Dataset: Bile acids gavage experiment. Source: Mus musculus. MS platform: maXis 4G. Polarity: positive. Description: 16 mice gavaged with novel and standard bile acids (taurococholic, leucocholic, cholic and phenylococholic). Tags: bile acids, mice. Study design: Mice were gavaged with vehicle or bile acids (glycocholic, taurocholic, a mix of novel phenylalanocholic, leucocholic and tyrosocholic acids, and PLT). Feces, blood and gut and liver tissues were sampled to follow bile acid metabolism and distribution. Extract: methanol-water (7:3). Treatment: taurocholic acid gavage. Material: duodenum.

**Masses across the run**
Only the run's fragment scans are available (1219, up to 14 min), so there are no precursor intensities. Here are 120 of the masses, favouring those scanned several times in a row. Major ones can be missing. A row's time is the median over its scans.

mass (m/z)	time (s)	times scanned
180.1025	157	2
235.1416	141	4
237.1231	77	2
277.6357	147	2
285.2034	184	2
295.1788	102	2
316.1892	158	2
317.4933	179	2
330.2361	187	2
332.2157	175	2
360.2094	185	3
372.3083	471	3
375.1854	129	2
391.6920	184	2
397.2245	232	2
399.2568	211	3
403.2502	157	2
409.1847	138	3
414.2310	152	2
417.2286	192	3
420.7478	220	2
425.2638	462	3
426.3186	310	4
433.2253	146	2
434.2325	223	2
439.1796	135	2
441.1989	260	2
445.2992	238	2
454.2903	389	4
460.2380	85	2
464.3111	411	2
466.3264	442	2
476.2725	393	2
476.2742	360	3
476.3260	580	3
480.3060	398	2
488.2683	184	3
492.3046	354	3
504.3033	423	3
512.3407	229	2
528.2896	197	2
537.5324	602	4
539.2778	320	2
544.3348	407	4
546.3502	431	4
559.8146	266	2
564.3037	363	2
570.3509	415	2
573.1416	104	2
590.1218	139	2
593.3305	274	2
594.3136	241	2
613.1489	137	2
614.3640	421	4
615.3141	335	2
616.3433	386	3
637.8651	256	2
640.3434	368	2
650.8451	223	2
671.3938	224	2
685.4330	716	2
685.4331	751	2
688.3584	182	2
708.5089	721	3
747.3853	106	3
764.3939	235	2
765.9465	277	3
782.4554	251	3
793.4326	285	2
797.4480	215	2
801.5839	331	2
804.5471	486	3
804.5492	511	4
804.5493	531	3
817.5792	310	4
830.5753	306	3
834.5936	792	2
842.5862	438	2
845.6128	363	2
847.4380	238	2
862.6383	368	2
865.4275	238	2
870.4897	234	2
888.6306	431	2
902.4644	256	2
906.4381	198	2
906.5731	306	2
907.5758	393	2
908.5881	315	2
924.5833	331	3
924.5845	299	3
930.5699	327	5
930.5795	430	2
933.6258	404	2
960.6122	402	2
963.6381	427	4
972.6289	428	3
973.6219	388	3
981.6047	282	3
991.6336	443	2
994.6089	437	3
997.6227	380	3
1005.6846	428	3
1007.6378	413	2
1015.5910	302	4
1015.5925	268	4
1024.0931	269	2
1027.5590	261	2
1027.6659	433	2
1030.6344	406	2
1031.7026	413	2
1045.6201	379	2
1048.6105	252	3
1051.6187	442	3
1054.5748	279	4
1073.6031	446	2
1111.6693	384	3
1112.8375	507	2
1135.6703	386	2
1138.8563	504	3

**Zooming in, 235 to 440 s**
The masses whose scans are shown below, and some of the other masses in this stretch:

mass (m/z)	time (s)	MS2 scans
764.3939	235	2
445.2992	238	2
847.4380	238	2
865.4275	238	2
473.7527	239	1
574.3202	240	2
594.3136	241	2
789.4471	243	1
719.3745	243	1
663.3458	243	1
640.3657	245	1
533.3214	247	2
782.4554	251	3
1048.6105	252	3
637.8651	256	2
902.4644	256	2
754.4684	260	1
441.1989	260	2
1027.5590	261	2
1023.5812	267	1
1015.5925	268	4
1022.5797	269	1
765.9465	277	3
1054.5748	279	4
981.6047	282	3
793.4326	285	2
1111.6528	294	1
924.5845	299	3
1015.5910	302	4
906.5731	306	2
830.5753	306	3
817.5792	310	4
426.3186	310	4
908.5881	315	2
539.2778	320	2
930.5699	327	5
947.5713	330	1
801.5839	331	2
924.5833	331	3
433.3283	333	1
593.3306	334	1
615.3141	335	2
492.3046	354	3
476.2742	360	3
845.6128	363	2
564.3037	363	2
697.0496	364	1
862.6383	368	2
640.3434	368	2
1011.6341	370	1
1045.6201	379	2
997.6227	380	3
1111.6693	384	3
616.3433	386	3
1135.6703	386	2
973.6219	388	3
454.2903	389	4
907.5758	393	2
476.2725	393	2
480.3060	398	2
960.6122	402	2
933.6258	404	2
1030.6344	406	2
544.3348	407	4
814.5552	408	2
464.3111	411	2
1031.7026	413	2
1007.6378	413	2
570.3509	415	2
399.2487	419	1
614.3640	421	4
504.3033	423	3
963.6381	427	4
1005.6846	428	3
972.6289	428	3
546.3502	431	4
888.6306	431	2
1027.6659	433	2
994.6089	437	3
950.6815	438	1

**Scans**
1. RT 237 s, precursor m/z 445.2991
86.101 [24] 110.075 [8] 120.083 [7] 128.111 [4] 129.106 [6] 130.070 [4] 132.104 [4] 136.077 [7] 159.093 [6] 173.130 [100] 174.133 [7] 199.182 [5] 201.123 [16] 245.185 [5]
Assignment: Ion formula probably C21H41N4O6+. This spectrum alone may not be enough to confirm it. Estimated probability 0.55.
Annotated peaks:
- 136.077 C8H10NO+
- 159.093 C10H11N2+
- 173.130 C8H17N2O2+
- 199.182 C11H23N2O+
- 201.123 C9H17N2O3+

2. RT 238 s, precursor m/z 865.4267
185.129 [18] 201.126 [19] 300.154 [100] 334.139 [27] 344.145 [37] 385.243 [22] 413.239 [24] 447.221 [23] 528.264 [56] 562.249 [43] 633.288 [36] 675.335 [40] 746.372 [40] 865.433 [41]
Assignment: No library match. No confident formula.

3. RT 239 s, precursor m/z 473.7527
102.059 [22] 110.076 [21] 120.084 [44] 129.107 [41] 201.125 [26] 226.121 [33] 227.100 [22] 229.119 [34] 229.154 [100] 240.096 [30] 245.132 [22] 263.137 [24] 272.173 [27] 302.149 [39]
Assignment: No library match. No confident formula.

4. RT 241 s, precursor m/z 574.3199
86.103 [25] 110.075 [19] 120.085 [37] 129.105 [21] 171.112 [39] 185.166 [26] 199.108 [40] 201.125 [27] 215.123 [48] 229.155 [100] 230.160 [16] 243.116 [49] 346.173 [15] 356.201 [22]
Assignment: Ion formula probably C29H44N5O7+.

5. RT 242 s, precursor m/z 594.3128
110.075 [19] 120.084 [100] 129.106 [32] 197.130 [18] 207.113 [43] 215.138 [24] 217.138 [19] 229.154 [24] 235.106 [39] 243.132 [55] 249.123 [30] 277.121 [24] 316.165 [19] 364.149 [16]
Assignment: C28H44N5O9+; most likely C28H43N5O9 as [M+H]+. No structure assigned. Estimated probability 0.90.
Annotated peaks:
- 243.132 C6H19N4O6+
- 277.121 C17H15N3O+•
- 316.165 C14H24N2O6+•

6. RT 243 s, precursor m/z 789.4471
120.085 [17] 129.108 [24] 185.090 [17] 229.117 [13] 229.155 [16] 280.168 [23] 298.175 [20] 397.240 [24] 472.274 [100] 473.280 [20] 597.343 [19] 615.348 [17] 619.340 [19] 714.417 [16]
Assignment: C38H61N8O10+; most likely C38H60N8O10 as [M+H]+. No structure assigned. Estimated probability 0.86. Class: Polypeptides. A better scan would help confirm this.
Annotated peaks:
- 229.155 C11H21N2O3+
- 472.274 C16H38N7O9+

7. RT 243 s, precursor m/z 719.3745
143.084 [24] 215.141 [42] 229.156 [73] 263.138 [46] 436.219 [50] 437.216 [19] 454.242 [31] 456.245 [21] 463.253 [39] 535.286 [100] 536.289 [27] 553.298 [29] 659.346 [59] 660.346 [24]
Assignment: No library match. Ranked ion formulas (unconfirmed): C34H59N2O12S+, score 0.45.

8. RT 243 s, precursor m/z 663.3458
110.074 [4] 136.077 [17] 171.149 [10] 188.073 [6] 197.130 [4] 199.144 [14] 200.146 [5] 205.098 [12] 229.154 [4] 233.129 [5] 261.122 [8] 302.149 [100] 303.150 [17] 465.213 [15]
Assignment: Likely Tynorphin, CC(C)C(N)C(=O)NC(C(=O)NC(Cc1ccc(O)cc1)C(=O)N1CCCC1C(=O)NC(Cc1c[nH]c2ccccc12)C(=O)O)C(C)C or a close isomer (C35H46N6O7, [M+H]+). Estimated probability 0.73. Class: Polypeptides.
Annotated peaks:
- 136.077 C8H10NO+
- 171.149 C9H19N2O+
- 197.130 C10H17N2O2+
- 199.144 C10H19N2O2+
- 205.098 C11H13N2O2+
- 233.129 C13H17N2O2+

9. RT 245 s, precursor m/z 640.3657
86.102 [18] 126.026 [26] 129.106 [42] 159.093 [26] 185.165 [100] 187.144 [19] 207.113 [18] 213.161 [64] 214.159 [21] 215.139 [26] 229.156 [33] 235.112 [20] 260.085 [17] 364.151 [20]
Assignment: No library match. No confident formula.

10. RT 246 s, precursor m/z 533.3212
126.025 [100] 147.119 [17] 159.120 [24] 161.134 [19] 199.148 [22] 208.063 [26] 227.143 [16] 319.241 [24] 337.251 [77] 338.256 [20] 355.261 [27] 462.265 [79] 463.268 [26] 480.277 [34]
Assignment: [M+NH4]+ of C26H45NO7S; best candidate, uncertain: taurohyocholic acid, CC(CCC(=O)NCCS(=O)(=O)O)C1CCC2C3C(O)C(O)C4CC(O)CCC4(C)C3CCC12C. Estimated probability 0.66. Class: Steroids and steroid derivatives.
Annotated peaks:
- 126.025 C5H6N2S+•
- 199.148 C15H19+
- 208.063 C13H8N2O+•
- 227.143 C16H19O+
- 319.241 C19H31N2O2+
- 337.251 C19H33N2O3+
- 355.261 C19H35N2O4+
Candidates for C26H45NO7S [M+NH4]+, with the chance of each:
- taurohyocholic acid, CC(CCC(=O)NCCS(=O)(=O)O)C1CCC2C3C(O)C(O)C4CC(O)CCC4(C)C3CCC12C 0.66
- CC(CCC(=O)NCCS(=O)(=O)O)C1CCC2C3(O)CCC4CC(O)CCC4(C)C3CC(O)C12C 0.05
- something else 0.29

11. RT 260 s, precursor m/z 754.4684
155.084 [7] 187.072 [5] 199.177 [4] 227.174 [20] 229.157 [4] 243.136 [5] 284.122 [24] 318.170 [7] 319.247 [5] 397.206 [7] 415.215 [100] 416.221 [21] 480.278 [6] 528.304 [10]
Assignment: Ion formula probably C36H64N7O10+. Estimated probability 0.69.
Annotated peaks:
- 187.072 C7H11N2O4+
- 284.122 C7H18N5O7+
- 318.170 C18H24NO4+
- 319.247 C13H31N6O3+
- 397.206 C13H29N6O8+
- 415.215 C13H31N6O9+
- 480.278 C18H38N7O8+
- 528.304 C24H42N5O8+

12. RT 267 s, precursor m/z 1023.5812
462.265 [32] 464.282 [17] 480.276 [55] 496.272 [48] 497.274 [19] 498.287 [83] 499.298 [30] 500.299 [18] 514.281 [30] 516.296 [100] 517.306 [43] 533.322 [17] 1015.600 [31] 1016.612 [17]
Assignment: Ion formula probably C52H90N2NaO12S2+. What was isolated is the M+2 isotope of that ion. Estimated probability 0.67.

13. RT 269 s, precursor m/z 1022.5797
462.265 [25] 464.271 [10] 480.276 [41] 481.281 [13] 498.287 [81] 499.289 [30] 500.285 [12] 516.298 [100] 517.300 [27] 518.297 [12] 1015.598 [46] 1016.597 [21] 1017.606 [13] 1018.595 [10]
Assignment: Ion formula probably C52H90N2NaO12S2+. What was isolated is the M+1 isotope of that ion. Estimated probability 0.74.

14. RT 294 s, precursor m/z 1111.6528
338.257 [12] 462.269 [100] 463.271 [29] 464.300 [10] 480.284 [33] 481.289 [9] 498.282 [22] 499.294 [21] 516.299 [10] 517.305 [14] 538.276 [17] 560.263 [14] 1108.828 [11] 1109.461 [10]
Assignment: Ion formula probably C58H99N2O14S2+. This ion alone may not settle the call. Estimated probability 0.68.
Annotated peaks:
- 338.257 C16H36NO6+
- 462.269 C26H40NO4S+
- 464.300 C30H42NOS+

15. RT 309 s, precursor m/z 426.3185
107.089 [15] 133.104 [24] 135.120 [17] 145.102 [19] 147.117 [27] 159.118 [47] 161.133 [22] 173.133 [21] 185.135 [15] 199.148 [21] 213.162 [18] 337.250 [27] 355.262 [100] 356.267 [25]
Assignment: Composition C24H44NO5+; not identified further. A better scan would help confirm this.

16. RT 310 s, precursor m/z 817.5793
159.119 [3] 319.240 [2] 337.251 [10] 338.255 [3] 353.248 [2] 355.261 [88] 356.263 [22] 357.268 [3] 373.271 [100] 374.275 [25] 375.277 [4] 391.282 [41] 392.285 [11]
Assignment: Composition C48H81O10+; not identified further. A better scan would help confirm this.

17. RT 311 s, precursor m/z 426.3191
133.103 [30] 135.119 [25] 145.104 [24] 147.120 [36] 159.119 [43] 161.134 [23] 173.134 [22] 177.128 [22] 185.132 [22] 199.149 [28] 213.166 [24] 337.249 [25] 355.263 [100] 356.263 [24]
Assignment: Composition C24H44NO5+; not identified further. A better scan would help confirm this. Some main peaks are unassigned, so the spectrum may be mixed.

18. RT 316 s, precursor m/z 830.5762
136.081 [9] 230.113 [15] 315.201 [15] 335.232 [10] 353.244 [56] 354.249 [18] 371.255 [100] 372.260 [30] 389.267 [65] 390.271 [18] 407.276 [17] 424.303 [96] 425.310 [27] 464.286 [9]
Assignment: Ion formula probably C48H80NO10+. This ion alone may not settle the call.

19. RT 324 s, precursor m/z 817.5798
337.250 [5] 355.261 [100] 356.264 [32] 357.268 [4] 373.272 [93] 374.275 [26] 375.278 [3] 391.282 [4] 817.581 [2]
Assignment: Composition C48H81O10+; not identified further. A better scan would help confirm this.

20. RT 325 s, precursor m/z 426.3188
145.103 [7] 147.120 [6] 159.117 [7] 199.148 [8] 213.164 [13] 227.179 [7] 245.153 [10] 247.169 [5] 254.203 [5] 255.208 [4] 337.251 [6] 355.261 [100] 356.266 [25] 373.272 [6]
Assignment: Composition C24H44NO5+; not identified further. A better scan would help confirm this.

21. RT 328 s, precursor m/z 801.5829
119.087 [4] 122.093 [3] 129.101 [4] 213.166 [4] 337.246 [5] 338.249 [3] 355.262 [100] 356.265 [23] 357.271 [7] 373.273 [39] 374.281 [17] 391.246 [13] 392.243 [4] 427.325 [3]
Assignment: Ion formula probably C48H81O9+. A better scan would help confirm this.

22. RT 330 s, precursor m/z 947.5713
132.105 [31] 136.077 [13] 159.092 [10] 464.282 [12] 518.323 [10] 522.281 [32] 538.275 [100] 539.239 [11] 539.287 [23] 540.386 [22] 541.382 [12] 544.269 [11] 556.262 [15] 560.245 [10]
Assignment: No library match. No confident formula. Small ions: 159.092 C10H11N2+, 136.077 C8H10NO+.

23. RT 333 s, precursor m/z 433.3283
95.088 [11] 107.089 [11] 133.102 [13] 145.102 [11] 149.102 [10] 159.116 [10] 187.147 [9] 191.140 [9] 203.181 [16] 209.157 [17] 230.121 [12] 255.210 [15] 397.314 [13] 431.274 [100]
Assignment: Ion formula probably C27H45O4+. Some main peaks are unassigned, so the spectrum may be mixed.

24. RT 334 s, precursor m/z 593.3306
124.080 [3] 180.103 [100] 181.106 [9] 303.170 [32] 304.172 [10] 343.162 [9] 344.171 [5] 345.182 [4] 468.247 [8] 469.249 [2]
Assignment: [M+H]+ of C33H44N4O6; best candidate, uncertain: Urobilinogen, CCC1=C(C)C(Cc2[nH]c(Cc3[nH]c(CC4NC(=O)C(C)=C4CC)c(C)c3CCC(=O)O)c(CCC(=O)O)c2C)NC1=O. Estimated probability 0.68. Class: Tetrapyrroles and derivatives.
Annotated peaks:
- 180.103 C10H14NO2+
- 303.170 C17H23N2O3+
- 343.162 C14H23N4O6+
Candidates for C33H44N4O6 [M+H]+, with the chance of each:
- Urobilinogen, CCC1=C(C)C(Cc2[nH]c(Cc3[nH]c(CC4NC(=O)C(C)=C4CC)c(C)c3CCC(=O)O)c(CCC(=O)O)c2C)NC1=O 0.68
- CCC1=C(C)C(Cc2[nH]c(Cc3[nH]c(CC4NC(=O)C(CC)=C4C)c(C)c3CCC(=O)O)c(CCC(=O)O)c2C)NC1=O 0.06
- something else 0.26

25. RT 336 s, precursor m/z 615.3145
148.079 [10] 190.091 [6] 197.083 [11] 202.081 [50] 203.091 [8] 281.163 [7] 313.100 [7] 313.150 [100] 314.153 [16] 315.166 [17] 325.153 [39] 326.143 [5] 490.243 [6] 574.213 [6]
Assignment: Appears at about the same time as scan 24, and the two masses fit one molecule, C33H44N4O6, as [M+H]+ there and [M+Na]+ here. [M+Na]+ of C33H44N4O6; best candidate, uncertain: Urobilinogen, CCC1=C(C)C(Cc2[nH]c(Cc3[nH]c(CC4NC(=O)C(C)=C4CC)c(C)c3CCC(=O)O)c(CCC(=O)O)c2C)NC1=O. Estimated probability 0.52. Class: Tetrapyrroles and derivatives.
Annotated peaks:
- 197.083 C11H9N4+
- 202.081 C5H13N3NaO4+
- 203.091 C8H12N4NaO+
- 313.150 C11H22N4NaO5+
- 315.166 C11H24N4NaO5+
Candidates for C33H44N4O6 [M+Na]+, with the chance of each:
- Urobilinogen, CCC1=C(C)C(Cc2[nH]c(Cc3[nH]c(CC4NC(=O)C(C)=C4CC)c(C)c3CCC(=O)O)c(CCC(=O)O)c2C)NC1=O 0.52
- CCC1=C(C)C(Cc2[nH]c(Cc3[nH]c(CC4NC(=O)C(CC)=C4C)c(C)c3CCC(=O)O)c(CCC(=O)O)c2C)NC1=O 0.16
- something else 0.32

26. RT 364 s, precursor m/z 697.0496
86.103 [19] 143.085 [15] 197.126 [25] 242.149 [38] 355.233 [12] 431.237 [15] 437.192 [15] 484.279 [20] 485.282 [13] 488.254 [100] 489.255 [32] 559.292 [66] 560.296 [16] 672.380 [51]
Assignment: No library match. No confident formula. Small ions: 143.085 C11H11+.

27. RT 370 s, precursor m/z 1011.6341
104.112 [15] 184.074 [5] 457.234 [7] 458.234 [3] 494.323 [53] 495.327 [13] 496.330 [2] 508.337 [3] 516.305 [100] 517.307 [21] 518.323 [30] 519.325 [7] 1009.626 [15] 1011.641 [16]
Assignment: Tentatively the lipid LPC 17:2 (C25H48NO7P, [2M+H]+). This ion alone may not settle the call. Estimated probability 0.69.
Annotated peaks:
- 184.074 C5H15NO4P+
- 1011.641 precursor

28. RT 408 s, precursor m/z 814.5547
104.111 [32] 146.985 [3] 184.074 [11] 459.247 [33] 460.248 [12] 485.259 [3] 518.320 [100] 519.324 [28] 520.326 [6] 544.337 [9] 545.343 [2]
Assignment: Ion formula probably C44H81NO10P+. A better scan would help confirm this.

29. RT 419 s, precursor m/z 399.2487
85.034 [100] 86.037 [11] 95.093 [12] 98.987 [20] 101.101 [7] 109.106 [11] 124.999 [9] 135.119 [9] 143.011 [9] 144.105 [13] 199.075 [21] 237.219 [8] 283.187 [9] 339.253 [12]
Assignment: Ion formula probably C18H40O7P+. Some main peaks are unassigned, so the spectrum may be mixed.

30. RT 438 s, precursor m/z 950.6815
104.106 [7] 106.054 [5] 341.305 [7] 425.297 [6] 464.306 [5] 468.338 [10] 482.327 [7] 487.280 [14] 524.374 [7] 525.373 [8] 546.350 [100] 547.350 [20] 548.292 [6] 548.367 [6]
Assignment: Ion formula probably C54H97NO10P+. Estimated probability 0.73.
Annotated peaks:
- 104.106 C5H14NO+
- 341.305 C21H41O3+
- 525.373 C30H54O5P+
- 546.350 C32H51O5P+•

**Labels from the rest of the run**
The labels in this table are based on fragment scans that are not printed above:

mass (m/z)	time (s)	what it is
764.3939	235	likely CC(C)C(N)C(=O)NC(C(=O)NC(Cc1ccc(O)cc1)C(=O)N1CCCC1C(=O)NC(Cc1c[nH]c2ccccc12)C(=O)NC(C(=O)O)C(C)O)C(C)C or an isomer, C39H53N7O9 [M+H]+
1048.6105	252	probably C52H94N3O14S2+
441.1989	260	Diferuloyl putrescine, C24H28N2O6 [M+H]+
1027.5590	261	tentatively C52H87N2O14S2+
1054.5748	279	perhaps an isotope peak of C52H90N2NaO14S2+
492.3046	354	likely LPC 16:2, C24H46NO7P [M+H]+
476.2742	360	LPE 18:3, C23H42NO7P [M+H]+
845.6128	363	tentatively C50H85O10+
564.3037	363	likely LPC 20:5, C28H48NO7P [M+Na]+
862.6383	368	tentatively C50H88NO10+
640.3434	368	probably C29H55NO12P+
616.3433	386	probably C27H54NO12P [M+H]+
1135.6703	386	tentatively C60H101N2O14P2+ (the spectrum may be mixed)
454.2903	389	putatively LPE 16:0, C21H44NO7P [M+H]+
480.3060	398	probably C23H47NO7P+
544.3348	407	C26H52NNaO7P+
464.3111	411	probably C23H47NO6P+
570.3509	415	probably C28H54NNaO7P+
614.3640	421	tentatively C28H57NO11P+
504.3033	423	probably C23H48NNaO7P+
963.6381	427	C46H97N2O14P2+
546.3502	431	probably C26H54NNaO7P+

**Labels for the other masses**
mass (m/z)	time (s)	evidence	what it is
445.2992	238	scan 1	tentatively C21H41N4O6+
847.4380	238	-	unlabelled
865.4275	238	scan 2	unlabelled
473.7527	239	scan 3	unlabelled
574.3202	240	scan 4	tentatively C29H44N5O7+
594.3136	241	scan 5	probably C28H43N5O9 [M+H]+
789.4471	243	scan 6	probably C38H60N8O10 [M+H]+
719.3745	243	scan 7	unlabelled
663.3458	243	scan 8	likely Tynorphin or an isomer, C35H46N6O7 [M+H]+
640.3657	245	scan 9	unlabelled
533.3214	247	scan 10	tentatively taurohyocholic acid, C26H45NO7S [M+NH4]+
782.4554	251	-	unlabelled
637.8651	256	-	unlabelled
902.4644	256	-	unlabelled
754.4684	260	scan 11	tentatively C36H64N7O10+
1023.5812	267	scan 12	perhaps an isotope peak of C52H90N2NaO12S2+
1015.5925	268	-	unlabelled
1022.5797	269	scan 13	perhaps an isotope peak of C52H90N2NaO12S2+
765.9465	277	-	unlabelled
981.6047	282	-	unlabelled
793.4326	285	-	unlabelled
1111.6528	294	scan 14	tentatively C58H99N2O14S2+
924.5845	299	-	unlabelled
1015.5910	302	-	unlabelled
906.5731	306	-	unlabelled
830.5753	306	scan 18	tentatively C48H80NO10+
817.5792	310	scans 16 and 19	probably C48H81O10+
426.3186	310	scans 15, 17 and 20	probably C24H44NO5+
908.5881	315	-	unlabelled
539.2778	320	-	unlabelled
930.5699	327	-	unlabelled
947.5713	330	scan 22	unlabelled
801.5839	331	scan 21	tentatively C48H81O9+
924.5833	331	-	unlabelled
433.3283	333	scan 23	tentatively C27H45O4+ (the spectrum may be mixed)
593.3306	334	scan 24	tentatively Urobilinogen, C33H44N4O6 [M+H]+
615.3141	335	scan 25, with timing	probably [M+Na]+ of the molecule that gives 593.3306 (tentatively Urobilinogen)
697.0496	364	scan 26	unlabelled
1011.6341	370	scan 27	tentatively LPC 17:2, C25H48NO7P [2M+H]+
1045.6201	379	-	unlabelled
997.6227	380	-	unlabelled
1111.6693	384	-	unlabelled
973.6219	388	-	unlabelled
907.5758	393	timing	probably [2M+H]+ of the molecule that gives 454.2903 (putatively LPE 16:0)
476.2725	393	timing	probably [M+Na]+ of the molecule that gives 454.2903 (putatively LPE 16:0)
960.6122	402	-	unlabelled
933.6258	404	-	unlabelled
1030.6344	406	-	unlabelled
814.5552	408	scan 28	tentatively C44H81NO10P+
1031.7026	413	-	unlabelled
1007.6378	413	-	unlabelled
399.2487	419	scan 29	tentatively C18H40O7P+ (the spectrum may be mixed)
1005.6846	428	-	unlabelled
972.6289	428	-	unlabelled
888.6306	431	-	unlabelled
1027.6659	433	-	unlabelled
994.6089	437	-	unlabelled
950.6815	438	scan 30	tentatively C54H97NO10P+

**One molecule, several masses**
- At 334 s, 2 masses probably come from one molecule, tentatively Urobilinogen (C33H44N4O6): 593.3306 [M+H]+ and 615.3141 [M+Na]+.
- At 389 s, 3 masses probably come from one molecule, putatively LPE 16:0 (C21H44NO7P): 454.2903 [M+H]+, 476.2725 [M+Na]+ and 907.5758 [2M+H]+.